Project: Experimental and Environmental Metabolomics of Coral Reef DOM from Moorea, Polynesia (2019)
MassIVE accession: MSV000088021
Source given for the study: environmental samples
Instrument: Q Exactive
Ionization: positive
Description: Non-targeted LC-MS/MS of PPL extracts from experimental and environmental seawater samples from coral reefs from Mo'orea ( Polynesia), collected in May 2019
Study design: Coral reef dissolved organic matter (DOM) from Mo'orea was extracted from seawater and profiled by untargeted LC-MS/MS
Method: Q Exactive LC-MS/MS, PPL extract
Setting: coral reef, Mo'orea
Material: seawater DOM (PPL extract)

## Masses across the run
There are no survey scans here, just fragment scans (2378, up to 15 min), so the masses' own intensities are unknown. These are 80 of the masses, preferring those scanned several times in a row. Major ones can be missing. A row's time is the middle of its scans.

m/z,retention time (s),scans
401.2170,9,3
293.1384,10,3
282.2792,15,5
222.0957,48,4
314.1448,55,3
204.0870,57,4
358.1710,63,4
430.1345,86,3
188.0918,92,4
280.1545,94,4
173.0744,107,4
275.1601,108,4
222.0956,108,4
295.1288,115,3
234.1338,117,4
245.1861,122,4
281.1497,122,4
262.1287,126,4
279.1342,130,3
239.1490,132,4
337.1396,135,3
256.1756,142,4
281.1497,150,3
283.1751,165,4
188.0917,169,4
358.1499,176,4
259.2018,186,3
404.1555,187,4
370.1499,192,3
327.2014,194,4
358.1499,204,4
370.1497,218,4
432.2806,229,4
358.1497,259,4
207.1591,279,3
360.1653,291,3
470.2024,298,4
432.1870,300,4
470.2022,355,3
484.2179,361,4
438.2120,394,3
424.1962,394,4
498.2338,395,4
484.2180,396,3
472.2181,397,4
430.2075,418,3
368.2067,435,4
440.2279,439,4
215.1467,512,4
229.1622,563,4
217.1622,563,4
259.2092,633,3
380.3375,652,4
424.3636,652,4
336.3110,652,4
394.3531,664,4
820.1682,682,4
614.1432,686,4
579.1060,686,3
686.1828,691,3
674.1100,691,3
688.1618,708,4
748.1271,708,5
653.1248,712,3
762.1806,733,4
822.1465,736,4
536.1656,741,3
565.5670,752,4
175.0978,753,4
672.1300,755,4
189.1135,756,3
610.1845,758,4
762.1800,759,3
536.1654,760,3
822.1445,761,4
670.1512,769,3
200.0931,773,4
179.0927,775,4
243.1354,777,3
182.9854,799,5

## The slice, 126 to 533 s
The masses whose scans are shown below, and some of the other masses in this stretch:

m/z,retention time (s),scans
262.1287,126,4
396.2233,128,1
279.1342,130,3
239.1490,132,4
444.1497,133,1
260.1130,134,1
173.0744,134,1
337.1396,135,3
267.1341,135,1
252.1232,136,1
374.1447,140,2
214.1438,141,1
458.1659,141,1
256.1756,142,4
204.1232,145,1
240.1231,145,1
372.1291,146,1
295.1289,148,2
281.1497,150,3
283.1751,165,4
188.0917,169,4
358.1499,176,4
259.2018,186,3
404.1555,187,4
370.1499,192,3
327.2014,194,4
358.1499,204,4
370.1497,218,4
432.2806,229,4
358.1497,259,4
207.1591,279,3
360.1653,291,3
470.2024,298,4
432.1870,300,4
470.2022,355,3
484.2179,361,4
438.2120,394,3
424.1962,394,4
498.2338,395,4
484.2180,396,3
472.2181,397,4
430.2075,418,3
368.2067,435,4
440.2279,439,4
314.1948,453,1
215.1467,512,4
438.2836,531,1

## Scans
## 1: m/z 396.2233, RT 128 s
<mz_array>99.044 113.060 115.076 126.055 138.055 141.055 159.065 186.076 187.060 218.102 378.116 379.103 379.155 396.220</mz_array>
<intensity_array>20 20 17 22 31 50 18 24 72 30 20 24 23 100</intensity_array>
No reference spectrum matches. Formula: undetermined. Fragments with one fitting formula: 159.065 C7H11O4+, 141.055 C7H9O3+, 138.055 C7H8NO2+, 126.055 C6H8NO2+, 115.076 C6H11O2+, 113.060 C6H9O2+, 99.044 C5H7O2+.

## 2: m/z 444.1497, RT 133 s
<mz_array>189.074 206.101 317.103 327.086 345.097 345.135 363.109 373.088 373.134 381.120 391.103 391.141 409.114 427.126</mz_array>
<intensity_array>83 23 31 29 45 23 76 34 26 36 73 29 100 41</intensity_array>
C19H26NO11+; most likely C19H22O11 as [M+NH4]+. No structure assigned.
Assigned peaks: m/z 409.114 C19H21O10+ (H2O + NH3 lost) | m/z 391.103 C19H19O9+ (2 H2O + NH3 lost) | m/z 363.109 C18H19O8+ | m/z 345.097 C18H17O7+ | m/z 327.086 C18H15O6+ | m/z 317.103 C17H17O6+

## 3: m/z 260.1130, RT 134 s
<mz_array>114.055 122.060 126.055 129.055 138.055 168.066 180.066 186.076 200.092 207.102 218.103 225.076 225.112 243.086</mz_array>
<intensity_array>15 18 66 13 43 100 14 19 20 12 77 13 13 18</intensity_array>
Ion formula C11H18NO6+; adduct and structure open.
Assigned peaks: m/z 243.086 C11H15O6+ (NH3 lost) | m/z 225.076 C11H13O5+ (H2O + NH3 lost) | m/z 218.103 C9H16NO5+ (C2H2O lost) | m/z 200.092 C9H14NO4+ (C2H4O2 lost) | m/z 186.076 C8H12NO4+ (C3H6O2 lost) | m/z 180.066 C9H10NO3+ | m/z 168.066 C8H10NO3+ (C3H8O3 lost) | m/z 138.055 C7H8NO2+ | m/z 129.055 C6H9O3+ | m/z 126.055 C6H8NO2+ | m/z 122.060 C7H8NO+ | m/z 114.055 C5H8NO2+

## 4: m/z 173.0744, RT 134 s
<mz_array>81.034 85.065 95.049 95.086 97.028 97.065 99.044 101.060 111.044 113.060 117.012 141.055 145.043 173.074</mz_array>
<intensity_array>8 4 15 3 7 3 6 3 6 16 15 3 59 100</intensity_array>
C7H13N2OS+; most likely C7H12N2OS as [M+H]+. No structure assigned.
Assigned peaks: m/z 173.074 C7H13N2OS+ precursor | m/z 145.043 C5H9N2OS+ (C2H4 lost) | m/z 117.012 C3H5N2OS+ (C4H8 lost) | m/z 97.065 C6H9O+ (CH4N2S lost) | m/z 95.086 C7H11+ (H2N2OS lost) | m/z 95.049 C6H7O+ (CH6N2S lost) | m/z 85.065 C5H9O+ (C2H4N2S lost) | m/z 81.034 C5H5O+ (C2H8N2S lost)

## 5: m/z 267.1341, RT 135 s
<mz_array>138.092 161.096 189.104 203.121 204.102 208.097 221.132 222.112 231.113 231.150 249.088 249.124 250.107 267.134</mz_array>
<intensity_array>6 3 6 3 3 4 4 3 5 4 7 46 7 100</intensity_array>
Ion formula C13H19N2O4+; adduct and structure open.
Assigned peaks: m/z 267.134 C13H19N2O4+ precursor | m/z 250.107 C13H16NO4+ (NH3 lost) | m/z 249.124 C13H17N2O3+ (H2O lost) | m/z 231.113 C13H15N2O2+ (2 H2O lost) | m/z 222.112 C12H16NO3+ (CH3NO lost) | m/z 208.097 C11H14NO3+ (C2H5NO lost) | m/z 204.102 C12H14NO2+ (CH5NO2 lost) | m/z 161.096 C11H13O+ | m/z 138.092 C8H12NO+

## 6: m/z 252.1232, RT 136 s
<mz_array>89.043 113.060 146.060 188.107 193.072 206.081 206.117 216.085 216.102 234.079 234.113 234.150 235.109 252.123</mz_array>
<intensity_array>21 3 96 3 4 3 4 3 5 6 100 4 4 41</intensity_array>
C13H18NO4+; most likely C13H17NO4 as [M+H]+. No structure assigned.
Assigned peaks: m/z 252.123 C13H18NO4+ precursor | m/z 234.113 C13H16NO3+ (H2O lost) | m/z 216.102 C13H14NO2+ (2 H2O lost) | m/z 206.117 C12H16NO2+ (CH2O2 lost) | m/z 146.060 C9H8NO+

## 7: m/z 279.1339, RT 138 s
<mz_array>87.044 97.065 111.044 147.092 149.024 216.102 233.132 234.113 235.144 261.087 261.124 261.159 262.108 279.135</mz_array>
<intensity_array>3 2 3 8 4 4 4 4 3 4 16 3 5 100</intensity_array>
Ion formula C14H19N2O4+; adduct and structure open.
Assigned peaks: m/z 279.135 C14H19N2O4+ precursor | m/z 262.108 C14H16NO4+ (NH3 lost) | m/z 261.124 C14H17N2O3+ (H2O lost) | m/z 235.144 C13H19N2O2+ (CO2 lost) | m/z 234.113 C13H16NO3+ (CH3NO lost) | m/z 216.102 C13H14NO2+ (CH5NO2 lost) | m/z 149.024 C8H5O3+ | m/z 147.092 C9H11N2+ | m/z 111.044 C6H7O2+ | m/z 97.065 C6H9O+ | m/z 87.044 C4H7O2+

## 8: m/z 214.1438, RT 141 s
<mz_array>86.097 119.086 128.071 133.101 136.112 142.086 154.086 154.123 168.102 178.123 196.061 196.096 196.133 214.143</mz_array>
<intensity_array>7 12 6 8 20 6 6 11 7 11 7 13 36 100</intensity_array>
Ion formula C11H20NO3+; adduct and structure open.
Assigned peaks: m/z 214.143 C11H20NO3+ precursor | m/z 196.133 C11H18NO2+ (H2O lost) | m/z 178.123 C11H16NO+ (2 H2O lost) | m/z 168.102 C9H14NO2+ (C2H6O lost) | m/z 154.123 C9H16NO+ (C2H4O2 lost) | m/z 154.086 C8H12NO2+ (C3H8O lost) | m/z 142.086 C7H12NO2+ (C4H8O lost) | m/z 136.112 C9H14N+ (C2H6O3 lost) | m/z 133.101 C10H13+ | m/z 128.071 C6H10NO2+ (C5H10O lost) | m/z 119.086 C9H11+ | m/z 86.097 C5H12N+

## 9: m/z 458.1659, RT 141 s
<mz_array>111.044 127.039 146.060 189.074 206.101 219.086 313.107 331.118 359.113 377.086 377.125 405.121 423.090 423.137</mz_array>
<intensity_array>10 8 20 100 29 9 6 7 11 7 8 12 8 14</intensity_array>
Best ion formula, uncertain: C20H28NO11+.

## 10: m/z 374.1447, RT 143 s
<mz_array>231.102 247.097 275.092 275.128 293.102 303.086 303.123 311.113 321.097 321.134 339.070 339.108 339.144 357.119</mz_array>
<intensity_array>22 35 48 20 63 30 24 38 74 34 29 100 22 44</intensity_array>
C16H24NO9+; most likely C16H20O9 as [M+NH4]+. No structure assigned.
Assigned peaks: m/z 357.119 C16H21O9+ (NH3 lost) | m/z 339.108 C16H19O8+ (H2O + NH3 lost) | m/z 321.097 C16H17O7+ (2 H2O + NH3 lost) | m/z 311.113 C15H19O7+ (CH5NO2 lost) | m/z 303.086 C16H15O6+ | m/z 293.102 C15H17O6+ | m/z 275.092 C15H15O5+ | m/z 247.097 C14H15O4+ | m/z 231.102 C14H15O3+

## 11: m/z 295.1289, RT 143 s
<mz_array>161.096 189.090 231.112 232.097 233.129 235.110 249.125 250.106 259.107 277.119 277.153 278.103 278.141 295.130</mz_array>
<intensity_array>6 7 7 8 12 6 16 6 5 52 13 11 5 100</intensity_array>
Ion formula C14H19N2O5+; adduct and structure open.
Assigned peaks: m/z 295.130 C14H19N2O5+ precursor | m/z 278.103 C14H16NO5+ (NH3 lost) | m/z 277.119 C14H17N2O4+ (H2O lost) | m/z 259.107 C14H15N2O3+ (2 H2O lost) | m/z 233.129 C13H17N2O2+ (CH2O3 lost) | m/z 232.097 C13H14NO3+ (CH5NO2 lost) | m/z 231.112 C13H15N2O2+ (CH2O2 + H2O lost) | m/z 189.090 C12H13O2+ | m/z 161.096 C11H13O+

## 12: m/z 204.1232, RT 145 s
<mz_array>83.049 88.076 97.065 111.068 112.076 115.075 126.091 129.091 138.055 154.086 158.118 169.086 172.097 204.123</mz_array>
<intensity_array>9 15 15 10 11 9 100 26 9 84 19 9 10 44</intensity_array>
Ion formula C9H18NO4+; adduct and structure open.
Assigned peaks: m/z 204.123 C9H18NO4+ precursor | m/z 172.097 C8H14NO3+ (CH4O lost) | m/z 169.086 C9H13O3+ (H2O + NH3 lost) | m/z 158.118 C8H16NO2+ (CH2O2 lost) | m/z 154.086 C8H12NO2+ | m/z 129.091 C7H13O2+ (C2H5NO2 lost) | m/z 115.075 C6H11O2+ (C3H7NO2 lost) | m/z 97.065 C6H9O+ | m/z 83.049 C5H7O+

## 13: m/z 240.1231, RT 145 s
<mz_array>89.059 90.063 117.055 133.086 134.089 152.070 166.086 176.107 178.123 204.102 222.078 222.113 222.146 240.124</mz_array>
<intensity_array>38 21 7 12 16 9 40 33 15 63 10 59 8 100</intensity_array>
C12H18NO4+; most likely C12H17NO4 as [M+H]+. No structure assigned.
Assigned peaks: m/z 240.124 C12H18NO4+ precursor | m/z 222.113 C12H16NO3+ (H2O lost) | m/z 204.102 C12H14NO2+ (2 H2O lost) | m/z 178.123 C11H16NO+ (CH2O3 lost) | m/z 176.107 C11H14NO+ (CH2O2 + H2O lost) | m/z 166.086 C9H12NO2+ (C3H6O2 lost) | m/z 152.070 C8H10NO2+ (C4H8O2 lost) | m/z 133.086 C6H13O3+ | m/z 117.055 C5H9O3+ | m/z 89.059 C4H9O2+

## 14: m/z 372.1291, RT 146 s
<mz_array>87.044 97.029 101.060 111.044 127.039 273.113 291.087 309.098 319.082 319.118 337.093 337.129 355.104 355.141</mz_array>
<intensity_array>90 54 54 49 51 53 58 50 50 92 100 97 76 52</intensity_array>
Ion formula C16H22NO9+; adduct and structure open.
Assigned peaks: m/z 355.104 C16H19O9+ (NH3 lost) | m/z 337.093 C16H17O8+ (H2O + NH3 lost) | m/z 319.082 C16H15O7+ (2 H2O + NH3 lost) | m/z 291.087 C15H15O6+ | m/z 127.039 C6H7O3+ | m/z 111.044 C6H7O2+ | m/z 101.060 C5H9O2+ | m/z 97.029 C5H5O2+ | m/z 87.044 C4H7O2+

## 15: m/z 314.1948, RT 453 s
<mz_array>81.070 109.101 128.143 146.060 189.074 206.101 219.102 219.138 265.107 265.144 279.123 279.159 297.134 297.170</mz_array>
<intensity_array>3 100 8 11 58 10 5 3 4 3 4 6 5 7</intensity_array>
Best ion formula, uncertain: C14H29NNaO5+. This ion alone may not settle the call.
Assigned peaks: m/z 189.074 C6H14NaO5+ | m/z 128.143 C8H18N+ | m/z 109.101 C8H13+

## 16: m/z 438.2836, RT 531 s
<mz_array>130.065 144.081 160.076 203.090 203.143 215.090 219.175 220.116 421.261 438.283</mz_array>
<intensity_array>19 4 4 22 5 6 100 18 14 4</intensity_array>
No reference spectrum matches. Formula: undetermined. Fragments with one fitting formula: 130.065 C9H8N+. Commonly read as 130.065 (indole methylene), though other structures fit.

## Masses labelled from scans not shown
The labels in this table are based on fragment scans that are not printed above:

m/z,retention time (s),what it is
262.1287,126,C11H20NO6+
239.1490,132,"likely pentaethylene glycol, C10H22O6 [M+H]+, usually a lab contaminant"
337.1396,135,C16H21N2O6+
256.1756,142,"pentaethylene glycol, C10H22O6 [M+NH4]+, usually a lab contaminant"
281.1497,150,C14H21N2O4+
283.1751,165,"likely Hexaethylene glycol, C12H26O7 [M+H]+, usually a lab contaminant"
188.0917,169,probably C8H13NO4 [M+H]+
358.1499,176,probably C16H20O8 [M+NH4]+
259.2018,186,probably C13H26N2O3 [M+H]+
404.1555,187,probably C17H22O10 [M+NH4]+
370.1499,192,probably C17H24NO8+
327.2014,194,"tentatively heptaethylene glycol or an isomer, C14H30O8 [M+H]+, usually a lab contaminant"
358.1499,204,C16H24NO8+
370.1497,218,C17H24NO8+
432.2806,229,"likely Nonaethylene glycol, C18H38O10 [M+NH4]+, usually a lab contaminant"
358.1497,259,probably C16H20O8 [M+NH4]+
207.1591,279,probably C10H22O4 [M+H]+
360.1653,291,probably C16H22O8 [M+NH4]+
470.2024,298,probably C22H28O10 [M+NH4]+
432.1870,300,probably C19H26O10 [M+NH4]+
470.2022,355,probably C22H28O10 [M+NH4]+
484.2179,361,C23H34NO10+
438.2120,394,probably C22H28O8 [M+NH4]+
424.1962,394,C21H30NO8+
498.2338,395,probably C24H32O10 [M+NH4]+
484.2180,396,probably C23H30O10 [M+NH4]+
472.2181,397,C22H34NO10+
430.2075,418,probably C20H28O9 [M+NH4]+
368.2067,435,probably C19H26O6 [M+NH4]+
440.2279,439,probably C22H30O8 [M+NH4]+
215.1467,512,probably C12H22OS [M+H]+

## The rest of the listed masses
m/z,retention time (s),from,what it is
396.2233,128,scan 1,no label
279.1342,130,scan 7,C14H19N2O4+
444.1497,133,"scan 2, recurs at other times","probably C19H22O11 [M+NH4]+ (perhaps background, or a peak's tail)"
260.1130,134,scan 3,C11H18NO6+
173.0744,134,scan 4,probably C7H12N2OS [M+H]+
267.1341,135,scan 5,C13H19N2O4+
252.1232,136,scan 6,probably C13H17NO4 [M+H]+
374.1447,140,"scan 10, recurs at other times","probably C16H20O9 [M+NH4]+ (perhaps background, or a peak's tail)"
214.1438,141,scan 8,C11H20NO3+
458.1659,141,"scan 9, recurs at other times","tentatively C20H28NO11+ (perhaps background, or a peak's tail)"
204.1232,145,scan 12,C9H18NO4+
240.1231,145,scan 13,probably C12H17NO4 [M+H]+
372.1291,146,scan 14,C16H22NO9+
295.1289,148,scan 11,C14H19N2O5+
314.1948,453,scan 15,tentatively C14H29NNaO5+
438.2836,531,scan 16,no label